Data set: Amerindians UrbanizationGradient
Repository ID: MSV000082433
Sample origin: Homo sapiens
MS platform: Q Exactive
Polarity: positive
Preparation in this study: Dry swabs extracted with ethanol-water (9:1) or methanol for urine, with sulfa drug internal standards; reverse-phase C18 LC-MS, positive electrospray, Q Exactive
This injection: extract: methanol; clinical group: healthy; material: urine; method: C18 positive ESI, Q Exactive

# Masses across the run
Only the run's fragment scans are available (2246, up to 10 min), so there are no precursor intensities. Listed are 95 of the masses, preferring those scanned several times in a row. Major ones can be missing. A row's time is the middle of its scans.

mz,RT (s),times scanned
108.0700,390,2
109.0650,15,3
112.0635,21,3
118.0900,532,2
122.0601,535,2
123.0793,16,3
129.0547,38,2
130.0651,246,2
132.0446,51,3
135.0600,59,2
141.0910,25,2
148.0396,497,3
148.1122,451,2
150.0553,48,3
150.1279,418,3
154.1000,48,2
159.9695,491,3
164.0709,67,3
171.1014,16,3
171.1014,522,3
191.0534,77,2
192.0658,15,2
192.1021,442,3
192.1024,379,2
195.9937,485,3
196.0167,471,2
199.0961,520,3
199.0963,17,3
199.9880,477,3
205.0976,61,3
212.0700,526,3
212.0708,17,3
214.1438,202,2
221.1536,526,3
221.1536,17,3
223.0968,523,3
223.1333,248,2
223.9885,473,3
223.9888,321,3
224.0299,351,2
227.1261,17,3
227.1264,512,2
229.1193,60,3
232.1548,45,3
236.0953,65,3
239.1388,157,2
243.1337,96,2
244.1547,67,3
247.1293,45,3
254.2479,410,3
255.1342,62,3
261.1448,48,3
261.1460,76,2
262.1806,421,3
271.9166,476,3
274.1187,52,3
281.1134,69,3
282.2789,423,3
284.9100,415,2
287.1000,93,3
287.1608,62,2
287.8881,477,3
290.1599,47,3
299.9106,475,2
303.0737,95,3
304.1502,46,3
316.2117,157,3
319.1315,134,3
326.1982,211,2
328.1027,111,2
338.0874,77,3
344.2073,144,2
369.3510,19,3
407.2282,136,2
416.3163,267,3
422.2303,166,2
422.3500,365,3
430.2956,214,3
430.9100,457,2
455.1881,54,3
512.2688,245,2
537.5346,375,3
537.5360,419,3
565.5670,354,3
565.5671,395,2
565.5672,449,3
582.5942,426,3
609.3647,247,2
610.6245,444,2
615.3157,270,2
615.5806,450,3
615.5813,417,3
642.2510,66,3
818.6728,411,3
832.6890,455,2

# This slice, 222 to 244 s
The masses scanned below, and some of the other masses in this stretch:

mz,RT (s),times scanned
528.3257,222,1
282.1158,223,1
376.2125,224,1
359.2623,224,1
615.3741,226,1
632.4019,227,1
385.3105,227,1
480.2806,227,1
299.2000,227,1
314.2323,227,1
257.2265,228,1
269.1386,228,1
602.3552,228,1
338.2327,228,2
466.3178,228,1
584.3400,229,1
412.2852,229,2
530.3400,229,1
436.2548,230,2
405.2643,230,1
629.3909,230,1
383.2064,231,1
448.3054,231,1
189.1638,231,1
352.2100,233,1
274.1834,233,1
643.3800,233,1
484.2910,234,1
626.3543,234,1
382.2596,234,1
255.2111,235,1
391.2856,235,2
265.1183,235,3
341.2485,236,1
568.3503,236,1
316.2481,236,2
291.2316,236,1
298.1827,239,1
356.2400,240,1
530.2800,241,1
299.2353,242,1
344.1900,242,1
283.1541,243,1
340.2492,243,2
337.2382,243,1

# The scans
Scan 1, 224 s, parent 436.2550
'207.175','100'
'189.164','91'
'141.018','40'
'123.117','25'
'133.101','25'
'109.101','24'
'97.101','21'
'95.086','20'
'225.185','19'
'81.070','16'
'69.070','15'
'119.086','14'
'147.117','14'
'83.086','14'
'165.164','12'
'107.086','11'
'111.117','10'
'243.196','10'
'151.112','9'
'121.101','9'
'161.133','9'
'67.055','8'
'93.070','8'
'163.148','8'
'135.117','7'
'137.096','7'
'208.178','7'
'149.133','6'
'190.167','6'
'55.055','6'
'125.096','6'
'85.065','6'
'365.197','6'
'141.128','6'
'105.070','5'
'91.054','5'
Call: C20H38NO9+; most likely C20H34O9 as [M+NH4]+. No structure assigned.
Peak assignments:
  365.197 = C20H29O6+
  243.196 = C14H27O3+
  225.185 = C14H25O2+
  207.175 = C14H23O+
  189.164 = C14H21+
  165.164 = C12H21+
  163.148 = C12H19+
  161.133 = C12H17+
  151.112 = C10H15O+
  149.133 = C11H17+
  147.117 = C11H15+
  141.128 = C9H17O+
  141.018 = C6H5O4+
  137.096 = C9H13O+
  135.117 = C10H15+
  133.101 = C10H13+
  125.096 = C8H13O+
  123.117 = C9H15+
  121.101 = C9H13+
  119.086 = C9H11+
  111.117 = C8H15+
  109.101 = C8H13+
  107.086 = C8H11+
  105.070 = C8H9+
  97.101 = C7H13+
  95.086 = C7H11+
  93.070 = C7H9+
  91.054 = C7H7+
  85.065 = C5H9O+
  83.086 = C6H11+
  81.070 = C6H9+
  69.070 = C5H9+
  67.055 = C5H7+
  55.055 = C4H7+

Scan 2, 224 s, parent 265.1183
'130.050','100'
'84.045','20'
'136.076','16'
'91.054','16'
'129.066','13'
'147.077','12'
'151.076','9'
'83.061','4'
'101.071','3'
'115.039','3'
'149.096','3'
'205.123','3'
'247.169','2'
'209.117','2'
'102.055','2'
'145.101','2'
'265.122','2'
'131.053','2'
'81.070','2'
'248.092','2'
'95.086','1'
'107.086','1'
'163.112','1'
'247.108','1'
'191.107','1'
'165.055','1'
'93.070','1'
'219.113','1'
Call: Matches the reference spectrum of Phenylacetylglutamine. Formula C13H16N2O4, ion [M+H]+, structure NC(=O)CCC(NC(=O)Cc1ccccc1)C(=O)O. Belongs to Organic acids and derivatives / Carboxylic acids and derivatives.
Peak assignments:
  248.092 = C13H14NO4+
  247.108 = C13H15N2O3+
  219.113 = C12H15N2O2+
  147.077 = C5H11N2O3+ from *NC(CCC(N)=O)C(=O)O
  136.076 = C8H10NO+ from *NC(=O)Cc1ccccc1
  130.050 = C5H8NO3+ from *C(CCC(N)=O)C(=O)O
  129.066 = C5H9N2O2+
  102.055 = C4H8NO2+
  101.071 = C4H9N2O+
  91.054 = C7H7+ benzyl/tropylium
  84.045 = C4H6NO+
  83.061 = C4H7N2+

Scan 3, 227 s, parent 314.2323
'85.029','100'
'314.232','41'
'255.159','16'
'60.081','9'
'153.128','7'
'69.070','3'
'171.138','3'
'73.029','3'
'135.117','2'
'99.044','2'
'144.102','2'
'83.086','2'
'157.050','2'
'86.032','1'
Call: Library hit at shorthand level: CAR 10:1 | C17H32NO4 | [M]+. Belongs to acylcarnitine.
Peak assignments:
  314.232 = precursor
  255.159 = C14H23O4+
  153.128 = C10H17O+
  135.117 = C10H15+
  85.029 = C4H5O2+
  60.081 = C3H10N+

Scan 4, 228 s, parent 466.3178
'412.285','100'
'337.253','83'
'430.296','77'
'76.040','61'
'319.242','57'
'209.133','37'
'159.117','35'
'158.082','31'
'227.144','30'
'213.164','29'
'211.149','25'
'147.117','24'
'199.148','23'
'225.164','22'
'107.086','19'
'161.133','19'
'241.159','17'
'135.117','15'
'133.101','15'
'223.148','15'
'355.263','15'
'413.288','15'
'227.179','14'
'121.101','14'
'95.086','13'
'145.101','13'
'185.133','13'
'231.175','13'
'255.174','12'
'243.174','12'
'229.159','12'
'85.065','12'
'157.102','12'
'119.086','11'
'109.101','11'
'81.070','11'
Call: Level 2: glycocholic acid | C26H43NO6 | [M+H]+ | C(CC(=O)NCC(=O)O)C(C)C1CCC2C3C(O)CC4CC(O)CCC4(C)C3CC(O)C12C. Belongs to Steroids and steroid derivatives.
Peak assignments:
  430.296 = C26H40NO4+
  412.285 = C26H38NO3+
  337.253 = C24H33O+
  319.242 = C24H31+
  255.174 = C18H23O+
  243.174 = C17H23O+
  241.159 = C17H21O+
  227.179 = C17H23+
  227.144 = C16H19O+
  225.164 = C17H21+
  223.148 = C17H19+
  213.164 = C16H21+
  211.149 = C16H19+
  209.133 = C16H17+
  199.148 = C15H19+
  185.133 = C14H17+
  161.133 = C12H17+
  159.117 = C12H15+
  158.082 = C7H12NO3+ from *C(C)CCC(=O)NCC(=O)O
  157.102 = C12H13+
  147.117 = C11H15+
  145.101 = C11H13+
  135.117 = C10H15+
  133.101 = C10H13+
  121.101 = C9H13+
  119.086 = C9H11+
  109.101 = C8H13+
  107.086 = C8H11+
  95.086 = C7H11+
  85.065 = C5H9O+
  81.070 = C6H9+
  76.040 = C2H6NO2+

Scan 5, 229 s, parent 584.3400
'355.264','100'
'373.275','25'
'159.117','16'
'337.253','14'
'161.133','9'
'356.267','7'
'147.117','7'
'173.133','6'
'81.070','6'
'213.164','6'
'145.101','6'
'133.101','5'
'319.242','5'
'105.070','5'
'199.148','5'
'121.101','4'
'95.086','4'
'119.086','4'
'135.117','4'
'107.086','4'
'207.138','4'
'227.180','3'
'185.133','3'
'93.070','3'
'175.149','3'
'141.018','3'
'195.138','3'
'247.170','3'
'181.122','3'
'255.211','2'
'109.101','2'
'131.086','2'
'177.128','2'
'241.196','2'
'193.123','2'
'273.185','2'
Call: C30H50NO10+; most likely C30H46O10 as [M+NH4]+. No structure assigned. Class: Steroids and steroid derivatives.
Peak assignments:
  373.275 = C24H37O3+
  355.264 = C24H35O2+
  319.242 = C24H31+
  213.164 = C16H21+
  199.148 = C15H19+
  173.133 = C13H17+
  161.133 = C12H17+
  159.117 = C12H15+
  147.117 = C11H15+
  145.101 = C11H13+
  133.101 = C10H13+
  121.101 = C9H13+
  105.070 = C8H9+
  95.086 = C7H11+
  81.070 = C6H9+

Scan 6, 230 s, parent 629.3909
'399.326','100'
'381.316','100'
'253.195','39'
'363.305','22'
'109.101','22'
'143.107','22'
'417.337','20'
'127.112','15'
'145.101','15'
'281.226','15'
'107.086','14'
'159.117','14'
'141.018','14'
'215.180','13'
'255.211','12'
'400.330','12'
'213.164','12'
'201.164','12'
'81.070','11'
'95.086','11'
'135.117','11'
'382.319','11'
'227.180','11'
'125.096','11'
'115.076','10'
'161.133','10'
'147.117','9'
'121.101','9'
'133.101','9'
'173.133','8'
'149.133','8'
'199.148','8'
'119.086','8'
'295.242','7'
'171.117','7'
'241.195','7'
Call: C33H57O11+; most likely C33H56O11 as [M+H]+. No structure assigned. Class: Steroids and steroid derivatives.
Peak assignments:
  417.337 = C27H45O3+
  399.326 = C27H43O2+
  295.242 = C22H31+
  281.226 = C21H29+
  255.211 = C19H27+
  253.195 = C19H25+
  241.195 = C18H25+
  227.180 = C17H23+
  215.180 = C16H23+
  213.164 = C16H21+
  201.164 = C15H21+
  199.148 = C15H19+
  173.133 = C13H17+
  171.117 = C13H15+
  161.133 = C12H17+
  159.117 = C12H15+
  149.133 = C11H17+
  147.117 = C11H15+
  145.101 = C11H13+
  143.107 = C8H15O2+
  141.018 = C6H5O4+
  135.117 = C10H15+
  133.101 = C10H13+
  127.112 = C8H15O+
  125.096 = C8H13O+
  121.101 = C9H13+
  119.086 = C9H11+
  115.076 = C6H11O2+
  109.101 = C8H13+
  107.086 = C8H11+
  95.086 = C7H11+
  81.070 = C6H9+

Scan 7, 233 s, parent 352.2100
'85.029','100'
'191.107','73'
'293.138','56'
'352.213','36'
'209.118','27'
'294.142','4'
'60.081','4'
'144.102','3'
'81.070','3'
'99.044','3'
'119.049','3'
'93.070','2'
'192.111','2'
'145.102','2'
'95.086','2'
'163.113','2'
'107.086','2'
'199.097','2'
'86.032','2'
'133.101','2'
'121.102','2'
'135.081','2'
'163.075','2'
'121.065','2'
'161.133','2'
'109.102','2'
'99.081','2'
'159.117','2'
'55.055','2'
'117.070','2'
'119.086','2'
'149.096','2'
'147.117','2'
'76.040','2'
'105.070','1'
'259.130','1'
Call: The ion is C19H30NO5+.
Peak assignments:
  352.213 = precursor
  293.138 = C16H21O5+
  209.118 = C12H17O3+
  191.107 = C12H15O2+
  85.029 = C4H5O2+

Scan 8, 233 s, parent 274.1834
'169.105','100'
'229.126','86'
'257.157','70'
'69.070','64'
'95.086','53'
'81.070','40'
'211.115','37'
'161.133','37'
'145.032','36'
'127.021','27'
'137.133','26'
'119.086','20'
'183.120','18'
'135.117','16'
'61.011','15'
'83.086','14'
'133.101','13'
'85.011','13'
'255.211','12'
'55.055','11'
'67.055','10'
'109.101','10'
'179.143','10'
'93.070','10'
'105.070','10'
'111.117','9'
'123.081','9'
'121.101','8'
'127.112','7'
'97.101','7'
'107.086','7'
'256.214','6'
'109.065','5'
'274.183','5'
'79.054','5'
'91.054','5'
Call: The ion is C14H28NO2S+.
Peak assignments:
  274.183 = precursor
  257.157 = C14H25O2S+
  229.126 = C12H21O2S+
  211.115 = C12H19OS+
  183.120 = C11H19S+
  179.143 = C12H19O+
  169.105 = C10H17S+
  161.133 = C12H17+
  145.032 = C6H9O2S+
  137.133 = C10H17+
  135.117 = C10H15+
  133.101 = C10H13+
  127.112 = C8H15O+
  127.021 = C6H7OS+
  123.081 = C8H11O+
  121.101 = C9H13+
  119.086 = C9H11+
  111.117 = C8H15+
  109.101 = C8H13+
  109.065 = C7H9O+
  107.086 = C8H11+
  105.070 = C8H9+
  97.101 = C7H13+
  95.086 = C7H11+
  93.070 = C7H9+
  91.054 = C7H7+
  85.011 = C4H5S+
  83.086 = C6H11+
  81.070 = C6H9+
  79.054 = C6H7+
  69.070 = C5H9+
  67.055 = C5H7+
  61.011 = C2H5S+
  55.055 = C4H7+

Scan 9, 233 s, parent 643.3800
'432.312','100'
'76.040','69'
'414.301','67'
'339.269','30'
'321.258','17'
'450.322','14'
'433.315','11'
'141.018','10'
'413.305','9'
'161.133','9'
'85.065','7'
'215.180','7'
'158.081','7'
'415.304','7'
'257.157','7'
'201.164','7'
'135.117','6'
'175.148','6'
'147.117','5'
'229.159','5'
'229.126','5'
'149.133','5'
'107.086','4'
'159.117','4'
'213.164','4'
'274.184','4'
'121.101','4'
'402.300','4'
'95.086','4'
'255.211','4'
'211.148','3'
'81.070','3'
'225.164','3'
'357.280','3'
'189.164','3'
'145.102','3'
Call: [M+NH4]+ of C32H51NO11; a weak lead is Glycochenodeoxycholic acid 3-glucuronide, CC(CCC(=O)NCC(=O)O)C1CCC2C3C(O)CC4CC(OC5OC(C(=O)O)C(O)C(O)C5O)CCC4(C)C3CCC12C or something close to it. Class: Steroids and steroid derivatives.
Peak assignments:
  450.322 = C26H44NO5+
  432.312 = C26H42NO4+
  414.301 = C26H40NO3+
  413.305 = C27H41O3+
  339.269 = C24H35O+
  321.258 = C24H33+
  229.159 = C16H21O+
  215.180 = C16H23+
  201.164 = C15H21+
  175.148 = C13H19+
  161.133 = C12H17+
  158.081 = C7H12NO3+
  149.133 = C11H17+
  147.117 = C11H15+
  141.018 = C6H5O4+
  135.117 = C10H15+
  107.086 = C8H11+
  85.065 = C5H9O+
  76.040 = C2H6NO2+
Structure candidates for C32H51NO11 [M+NH4]+, most likely first:
  Glycochenodeoxycholic acid 3-glucuronide, CC(CCC(=O)NCC(=O)O)C1CCC2C3C(O)CC4CC(OC5OC(C(=O)O)C(O)C(O)C5O)CCC4(C)C3CCC12C 0.33
  other 0.67

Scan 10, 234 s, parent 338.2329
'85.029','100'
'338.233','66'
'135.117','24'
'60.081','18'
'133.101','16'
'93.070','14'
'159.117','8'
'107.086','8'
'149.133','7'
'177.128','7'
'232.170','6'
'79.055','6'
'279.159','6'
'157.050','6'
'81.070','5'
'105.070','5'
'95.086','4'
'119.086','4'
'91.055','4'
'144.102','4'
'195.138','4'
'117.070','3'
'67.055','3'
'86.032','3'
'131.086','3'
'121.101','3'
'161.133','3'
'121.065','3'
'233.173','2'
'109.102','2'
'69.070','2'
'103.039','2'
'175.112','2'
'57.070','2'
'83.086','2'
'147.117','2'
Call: acylcarnitine; CAR 12:3; C19H31NO4; [M+H]+.
Peak assignments:
  338.233 = precursor
  279.159 = C16H23O4+
  232.170 = C15H22NO+
  177.128 = C12H17O+
  159.117 = C12H15+
  157.050 = C7H9O4+
  149.133 = C11H17+
  135.117 = C10H15+
  133.101 = C10H13+
  119.086 = C9H11+
  107.086 = C8H11+
  105.070 = C8H9+
  95.086 = C7H11+
  93.070 = C7H9+
  85.029 = C4H5O2+
  81.070 = C6H9+
  79.055 = C6H7+
  60.081 = C3H10N+

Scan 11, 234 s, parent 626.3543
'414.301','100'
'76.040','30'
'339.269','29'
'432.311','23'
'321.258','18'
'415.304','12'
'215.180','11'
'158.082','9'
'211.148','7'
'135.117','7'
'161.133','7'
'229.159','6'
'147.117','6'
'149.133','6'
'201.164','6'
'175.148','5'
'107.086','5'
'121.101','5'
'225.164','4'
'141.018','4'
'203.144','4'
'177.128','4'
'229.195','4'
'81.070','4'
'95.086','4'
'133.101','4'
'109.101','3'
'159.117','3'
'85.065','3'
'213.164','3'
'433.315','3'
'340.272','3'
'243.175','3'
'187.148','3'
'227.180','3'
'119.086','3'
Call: Elutes with scan 9, and the two masses fit one molecule, C32H51NO11, as [M+NH4]+ there and [M+H]+ here. The ion is then C32H52NO11+.
Peak assignments:
  432.311 = C26H42NO4+
  414.301 = C26H40NO3+
  339.269 = C24H35O+
  321.258 = C24H33+
  229.159 = C16H21O+
  215.180 = C16H23+
  211.148 = C16H19+
  201.164 = C15H21+
  175.148 = C13H19+
  161.133 = C12H17+
  158.082 = C7H12NO3+
  149.133 = C11H17+
  147.117 = C11H15+
  135.117 = C10H15+
  121.101 = C9H13+
  107.086 = C8H11+
  76.040 = C2H6NO2+
Structure candidates for C32H51NO11 [M+H]+, most likely first:
  Glycochenodeoxycholic acid 3-glucuronide, CC(CCC(=O)NCC(=O)O)C1CCC2C3C(O)CC4CC(OC5OC(C(=O)O)C(O)C(O)C5O)CCC4(C)C3CCC12C 0.17
  CC(CCC(=O)NCC(=O)O)C1CCC2C3CCC4CC(OC5OC(C(=O)O)C(O)C(O)C5O)CCC4(C)C3CC(O)C12C (in silico) 0.12
  other 0.71

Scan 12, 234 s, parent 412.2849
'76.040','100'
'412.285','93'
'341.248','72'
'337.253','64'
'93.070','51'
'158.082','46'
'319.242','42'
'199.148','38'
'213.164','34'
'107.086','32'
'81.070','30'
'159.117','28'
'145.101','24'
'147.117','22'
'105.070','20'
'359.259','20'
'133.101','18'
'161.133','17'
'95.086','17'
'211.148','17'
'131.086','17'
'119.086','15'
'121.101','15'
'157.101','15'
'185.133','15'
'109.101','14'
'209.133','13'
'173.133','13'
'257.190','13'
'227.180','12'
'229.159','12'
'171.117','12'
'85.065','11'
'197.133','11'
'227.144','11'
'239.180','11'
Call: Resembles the [M+H-2H2O]+ spectrum of Glycoursodeoxycholic acid (CC(CCC(=O)NCC(=O)O)C1CCC2C3C(O)CC4CC(O)CCC4(C)C3CCC12C, m/z 414.3003); the precursor differs by -H2. That gives C26H38NO3+. Treat the relationship as a lead only.
Peak assignments:
  412.285 = precursor
  337.253 = C24H33O+
  319.242 = C24H31+
  257.190 = C18H25O+
  239.180 = C18H23+
  229.159 = C16H21O+
  227.180 = C17H23+
  227.144 = C16H19O+
  213.164 = C16H21+
  211.148 = C16H19+
  209.133 = C16H17+
  199.148 = C15H19+
  197.133 = C15H17+
  185.133 = C14H17+
  173.133 = C13H17+
  171.117 = C13H15+
  161.133 = C12H17+
  159.117 = C12H15+
  158.082 = C7H12NO3+
  157.101 = C12H13+
  147.117 = C11H15+
  145.101 = C11H13+
  133.101 = C10H13+
  131.086 = C10H11+
  121.101 = C9H13+
  119.086 = C9H11+
  109.101 = C8H13+
  107.086 = C8H11+
  105.070 = C8H9+
  95.086 = C7H11+
  93.070 = C7H9+
  85.065 = C5H9O+
  81.070 = C6H9+
  76.040 = C2H6NO2+

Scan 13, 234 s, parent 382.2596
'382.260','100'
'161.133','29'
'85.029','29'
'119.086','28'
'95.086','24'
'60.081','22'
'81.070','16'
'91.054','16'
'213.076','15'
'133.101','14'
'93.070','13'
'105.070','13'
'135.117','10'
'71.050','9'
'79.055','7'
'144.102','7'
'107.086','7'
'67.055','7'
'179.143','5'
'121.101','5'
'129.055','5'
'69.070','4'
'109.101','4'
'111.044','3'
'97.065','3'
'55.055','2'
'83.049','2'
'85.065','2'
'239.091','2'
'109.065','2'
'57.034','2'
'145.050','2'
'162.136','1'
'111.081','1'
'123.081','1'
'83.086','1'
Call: [M+H]+ of CAR 14:3;O, C21H35NO5 (rule-based lipid annotation).
Peak assignments:
  382.260 = precursor
  239.091 = C12H15O5+
  213.076 = C10H13O5+
  179.143 = C12H19O+
  161.133 = C12H17+
  145.050 = C6H9O4+
  144.102 = C7H14NO2+
  135.117 = C10H15+
  133.101 = C10H13+
  129.055 = C6H9O3+
  123.081 = C8H11O+
  121.101 = C9H13+
  119.086 = C9H11+
  111.081 = C7H11O+
  111.044 = C6H7O2+
  109.101 = C8H13+
  109.065 = C7H9O+
  107.086 = C8H11+
  105.070 = C8H9+
  97.065 = C6H9O+
  95.086 = C7H11+
  93.070 = C7H9+
  91.054 = C7H7+
  85.065 = C5H9O+
  85.029 = C4H5O2+
  83.086 = C6H11+
  83.049 = C5H7O+
  81.070 = C6H9+
  79.055 = C6H7+
  71.050 = C4H7O+
  69.070 = C5H9+
  67.055 = C5H7+
  60.081 = C3H10N+
  57.034 = C3H5O+
  55.055 = C4H7+

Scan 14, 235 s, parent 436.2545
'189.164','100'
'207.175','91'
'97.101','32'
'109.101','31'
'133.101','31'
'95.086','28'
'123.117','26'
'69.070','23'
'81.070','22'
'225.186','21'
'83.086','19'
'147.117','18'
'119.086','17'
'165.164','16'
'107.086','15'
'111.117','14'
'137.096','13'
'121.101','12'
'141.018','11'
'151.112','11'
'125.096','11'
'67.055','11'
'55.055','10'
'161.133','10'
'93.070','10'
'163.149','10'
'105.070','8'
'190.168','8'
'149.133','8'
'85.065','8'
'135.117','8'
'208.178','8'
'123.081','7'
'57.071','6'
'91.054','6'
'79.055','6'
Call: C20H38NO9+; most likely C20H34O9 as [M+NH4]+. No structure assigned.
Peak assignments:
  225.186 = C14H25O2+
  207.175 = C14H23O+
  189.164 = C14H21+
  165.164 = C12H21+
  163.149 = C12H19+
  161.133 = C12H17+
  151.112 = C10H15O+
  149.133 = C11H17+
  147.117 = C11H15+
  141.018 = C6H5O4+
  137.096 = C9H13O+
  135.117 = C10H15+
  133.101 = C10H13+
  125.096 = C8H13O+
  123.117 = C9H15+
  123.081 = C8H11O+
  121.101 = C9H13+
  119.086 = C9H11+
  111.117 = C8H15+
  109.101 = C8H13+
  107.086 = C8H11+
  105.070 = C8H9+
  97.101 = C7H13+
  95.086 = C7H11+
  93.070 = C7H9+
  91.054 = C7H7+
  85.065 = C5H9O+
  83.086 = C6H11+
  81.070 = C6H9+
  79.055 = C6H7+
  69.070 = C5H9+
  67.055 = C5H7+
  57.071 = C4H9+
  55.055 = C4H7+

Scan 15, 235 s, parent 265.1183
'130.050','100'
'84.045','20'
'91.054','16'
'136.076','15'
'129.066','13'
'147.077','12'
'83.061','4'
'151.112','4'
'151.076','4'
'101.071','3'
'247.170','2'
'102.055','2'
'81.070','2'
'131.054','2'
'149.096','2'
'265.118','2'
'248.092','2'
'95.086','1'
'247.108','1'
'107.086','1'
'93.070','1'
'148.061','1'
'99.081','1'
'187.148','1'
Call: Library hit: Phenylacetylglutamine; C13H16N2O4; [M+H]+; c1ccc(CC(=O)NC(CCC(N)=O)C(=O)O)cc1. (Organic acids and derivatives > Carboxylic acids and derivatives).
Peak assignments:
  265.118 = precursor
  248.092 = C13H14NO4+
  247.108 = C13H15N2O3+
  147.077 = C5H11N2O3+ from *NC(CCC(N)=O)C(=O)O
  136.076 = C8H10NO+ from *NC(=O)Cc1ccccc1
  130.050 = C5H8NO3+ from *C(CCC(N)=O)C(=O)O
  129.066 = C5H9N2O2+
  102.055 = C4H8NO2+
  101.071 = C4H9N2O+
  91.054 = C7H7+ benzyl/tropylium
  84.045 = C4H6NO+
  83.061 = C4H7N2+

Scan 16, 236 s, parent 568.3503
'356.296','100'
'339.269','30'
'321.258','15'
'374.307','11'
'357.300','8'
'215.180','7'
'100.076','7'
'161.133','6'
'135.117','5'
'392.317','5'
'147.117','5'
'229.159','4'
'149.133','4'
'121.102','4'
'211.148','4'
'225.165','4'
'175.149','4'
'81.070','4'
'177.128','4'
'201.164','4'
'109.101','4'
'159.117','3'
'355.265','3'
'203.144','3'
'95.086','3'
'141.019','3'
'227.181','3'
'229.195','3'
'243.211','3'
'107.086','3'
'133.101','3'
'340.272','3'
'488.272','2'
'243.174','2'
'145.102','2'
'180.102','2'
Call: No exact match. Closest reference: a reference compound, CC(CCC(=O)O)C1CCC2C3CCC4CC(OC5OC(C(=O)O)C(O)C(O)C5O)CCC4(C)C3CC(O)C12C ([M+H]+ 569.3320), shifted by -0.9840 (+HN -O). Formula C30H49NO9, [M+H]+. The scaffold is a hypothesis.
Peak assignments:
  356.296 = C24H38NO+
  339.269 = C24H35O+
  243.211 = C18H27+
  229.195 = C17H25+
  229.159 = C16H21O+
  215.180 = C16H23+
  211.148 = C16H19+
  201.164 = C15H21+
  175.149 = C13H19+
  161.133 = C12H17+
  149.133 = C11H17+
  147.117 = C11H15+
  141.019 = C6H5O4+
  135.117 = C10H15+
  133.101 = C10H13+
  121.102 = C9H13+
  109.101 = C8H13+
  107.086 = C8H11+
  95.086 = C7H11+

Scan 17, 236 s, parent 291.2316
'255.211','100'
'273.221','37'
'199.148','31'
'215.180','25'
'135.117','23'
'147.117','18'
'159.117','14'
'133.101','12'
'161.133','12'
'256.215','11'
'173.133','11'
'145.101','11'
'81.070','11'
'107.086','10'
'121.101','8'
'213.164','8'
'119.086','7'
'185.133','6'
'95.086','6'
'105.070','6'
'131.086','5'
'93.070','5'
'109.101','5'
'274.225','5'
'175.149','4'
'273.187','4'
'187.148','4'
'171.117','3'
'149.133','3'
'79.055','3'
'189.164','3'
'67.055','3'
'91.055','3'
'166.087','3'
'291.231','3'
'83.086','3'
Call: The ion is C19H31O2+. Class: Steroids and steroid derivatives.
Peak assignments:
  291.231 = precursor
  273.221 = C19H29O+
  255.211 = C19H27+
  215.180 = C16H23+
  213.164 = C16H21+
  175.149 = C13H19+
  173.133 = C13H17+
  161.133 = C12H17+
  159.117 = C12H15+
  147.117 = C11H15+
  145.101 = C11H13+
  135.117 = C10H15+
  133.101 = C10H13+
  131.086 = C10H11+
  121.101 = C9H13+
  119.086 = C9H11+
  109.101 = C8H13+
  107.086 = C8H11+
  105.070 = C8H9+
  95.086 = C7H11+
  93.070 = C7H9+
  81.070 = C6H9+

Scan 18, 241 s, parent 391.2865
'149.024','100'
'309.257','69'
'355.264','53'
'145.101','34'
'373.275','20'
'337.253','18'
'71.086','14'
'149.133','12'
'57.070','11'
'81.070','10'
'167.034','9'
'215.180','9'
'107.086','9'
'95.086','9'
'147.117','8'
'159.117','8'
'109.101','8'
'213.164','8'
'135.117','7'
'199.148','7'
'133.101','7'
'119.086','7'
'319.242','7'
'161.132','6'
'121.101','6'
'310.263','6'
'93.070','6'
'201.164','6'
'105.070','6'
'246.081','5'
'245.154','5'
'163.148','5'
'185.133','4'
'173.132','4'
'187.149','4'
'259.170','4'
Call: The ion is C24H39O4+. Class: Steroids and steroid derivatives.
Peak assignments:
  373.275 = C24H37O3+
  355.264 = C24H35O2+
  337.253 = C24H33O+
  319.242 = C24H31+
  309.257 = C23H33+
  259.170 = C17H23O2+
  245.154 = C16H21O2+
  215.180 = C16H23+
  213.164 = C16H21+
  201.164 = C15H21+
  199.148 = C15H19+
  187.149 = C14H19+
  185.133 = C14H17+
  173.132 = C13H17+
  167.034 = C8H7O4+
  163.148 = C12H19+
  161.132 = C12H17+
  159.117 = C12H15+
  149.133 = C11H17+
  149.024 = C8H5O3+
  147.117 = C11H15+
  145.101 = C11H13+
  135.117 = C10H15+
  133.101 = C10H13+
  121.101 = C9H13+
  119.086 = C9H11+
  109.101 = C8H13+
  107.086 = C8H11+
  105.070 = C8H9+
  95.086 = C7H11+
  93.070 = C7H9+
  81.070 = C6H9+
  71.086 = C5H11+
  57.070 = C4H9+

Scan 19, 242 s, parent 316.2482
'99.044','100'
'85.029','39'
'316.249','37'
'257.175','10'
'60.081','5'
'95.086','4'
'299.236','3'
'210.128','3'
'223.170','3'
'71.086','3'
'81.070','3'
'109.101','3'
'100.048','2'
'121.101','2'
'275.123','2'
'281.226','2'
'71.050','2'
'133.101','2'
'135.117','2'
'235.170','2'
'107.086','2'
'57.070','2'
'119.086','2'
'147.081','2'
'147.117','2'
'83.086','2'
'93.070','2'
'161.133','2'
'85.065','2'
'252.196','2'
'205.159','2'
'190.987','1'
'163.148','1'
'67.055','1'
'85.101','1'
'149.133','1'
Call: The ion is C17H34NO4+.
Peak assignments:
  316.249 = precursor
  257.175 = C14H25O4+
  99.044 = C5H7O2+
  85.029 = C4H5O2+
  60.081 = C3H10N+

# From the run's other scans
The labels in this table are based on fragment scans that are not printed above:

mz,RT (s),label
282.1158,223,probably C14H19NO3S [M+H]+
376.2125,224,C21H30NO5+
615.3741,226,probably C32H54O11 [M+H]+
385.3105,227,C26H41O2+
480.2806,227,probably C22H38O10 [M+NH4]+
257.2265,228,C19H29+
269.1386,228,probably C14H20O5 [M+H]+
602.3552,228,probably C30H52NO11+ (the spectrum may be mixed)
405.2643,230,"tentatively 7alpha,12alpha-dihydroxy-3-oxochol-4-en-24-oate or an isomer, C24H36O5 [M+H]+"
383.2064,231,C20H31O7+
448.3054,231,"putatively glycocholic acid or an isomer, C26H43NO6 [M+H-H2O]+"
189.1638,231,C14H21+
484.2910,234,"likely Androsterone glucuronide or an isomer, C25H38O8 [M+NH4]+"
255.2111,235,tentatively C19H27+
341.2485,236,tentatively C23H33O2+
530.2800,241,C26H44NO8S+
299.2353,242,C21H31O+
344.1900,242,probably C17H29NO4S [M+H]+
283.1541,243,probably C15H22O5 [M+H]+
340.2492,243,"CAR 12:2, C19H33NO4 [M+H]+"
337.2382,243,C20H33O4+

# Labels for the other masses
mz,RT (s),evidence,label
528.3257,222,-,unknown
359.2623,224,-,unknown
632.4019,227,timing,probably [M+NH4]+ of the molecule that gives 615.3741 (C32H54O11)
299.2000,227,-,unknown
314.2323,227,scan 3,"putatively CAR 10:1, C17H32NO4 [M]+"
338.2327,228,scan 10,"CAR 12:3, C19H31NO4 [M+H]+"
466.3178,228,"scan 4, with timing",probably [M+H]+ of the molecule that gives 448.3054 (putatively glycocholic acid or an isomer)
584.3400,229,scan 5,probably C30H46O10 [M+NH4]+
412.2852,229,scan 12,C26H38NO3+
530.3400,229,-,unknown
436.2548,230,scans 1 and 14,probably C20H34O9 [M+NH4]+
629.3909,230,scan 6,probably C33H56O11 [M+H]+
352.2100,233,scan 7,C19H30NO5+
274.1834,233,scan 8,C14H28NO2S+
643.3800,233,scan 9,"tentatively Glycochenodeoxycholic acid 3-glucuronide or an isomer, C32H51NO11 [M+NH4]+"
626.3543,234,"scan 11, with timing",probably [M+H]+ of the molecule that gives 643.3800 (tentatively Glycochenodeoxycholic acid 3-glucuronide or an isomer)
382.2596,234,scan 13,"CAR 14:3;O, C21H35NO5 [M+H]+"
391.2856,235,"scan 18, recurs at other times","C24H39O4+ (perhaps background, or a peak's tail)"
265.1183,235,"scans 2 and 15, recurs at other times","putatively Phenylacetylglutamine, C13H16N2O4 [M+H]+ (perhaps background, or a peak's tail)"
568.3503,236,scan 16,probably C30H49NO9 [M+H]+
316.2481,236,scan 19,C17H34NO4+
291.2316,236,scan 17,C19H31O2+
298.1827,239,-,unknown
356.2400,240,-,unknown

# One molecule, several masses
- At 226 s, 2 masses probably come from one molecule, C32H54O11: 615.3741 [M+H]+ and 632.4019 [M+NH4]+.
- At 231 s, 2 masses probably come from one molecule, putatively glycocholic acid or an isomer (C26H43NO6): 448.3054 [M+H-H2O]+ and 466.3178 [M+H]+.
- At 233 s, 2 masses probably come from one molecule, tentatively Glycochenodeoxycholic acid 3-glucuronide or an isomer (C32H51NO11): 643.3800 [M+NH4]+ and 626.3543 [M+H]+.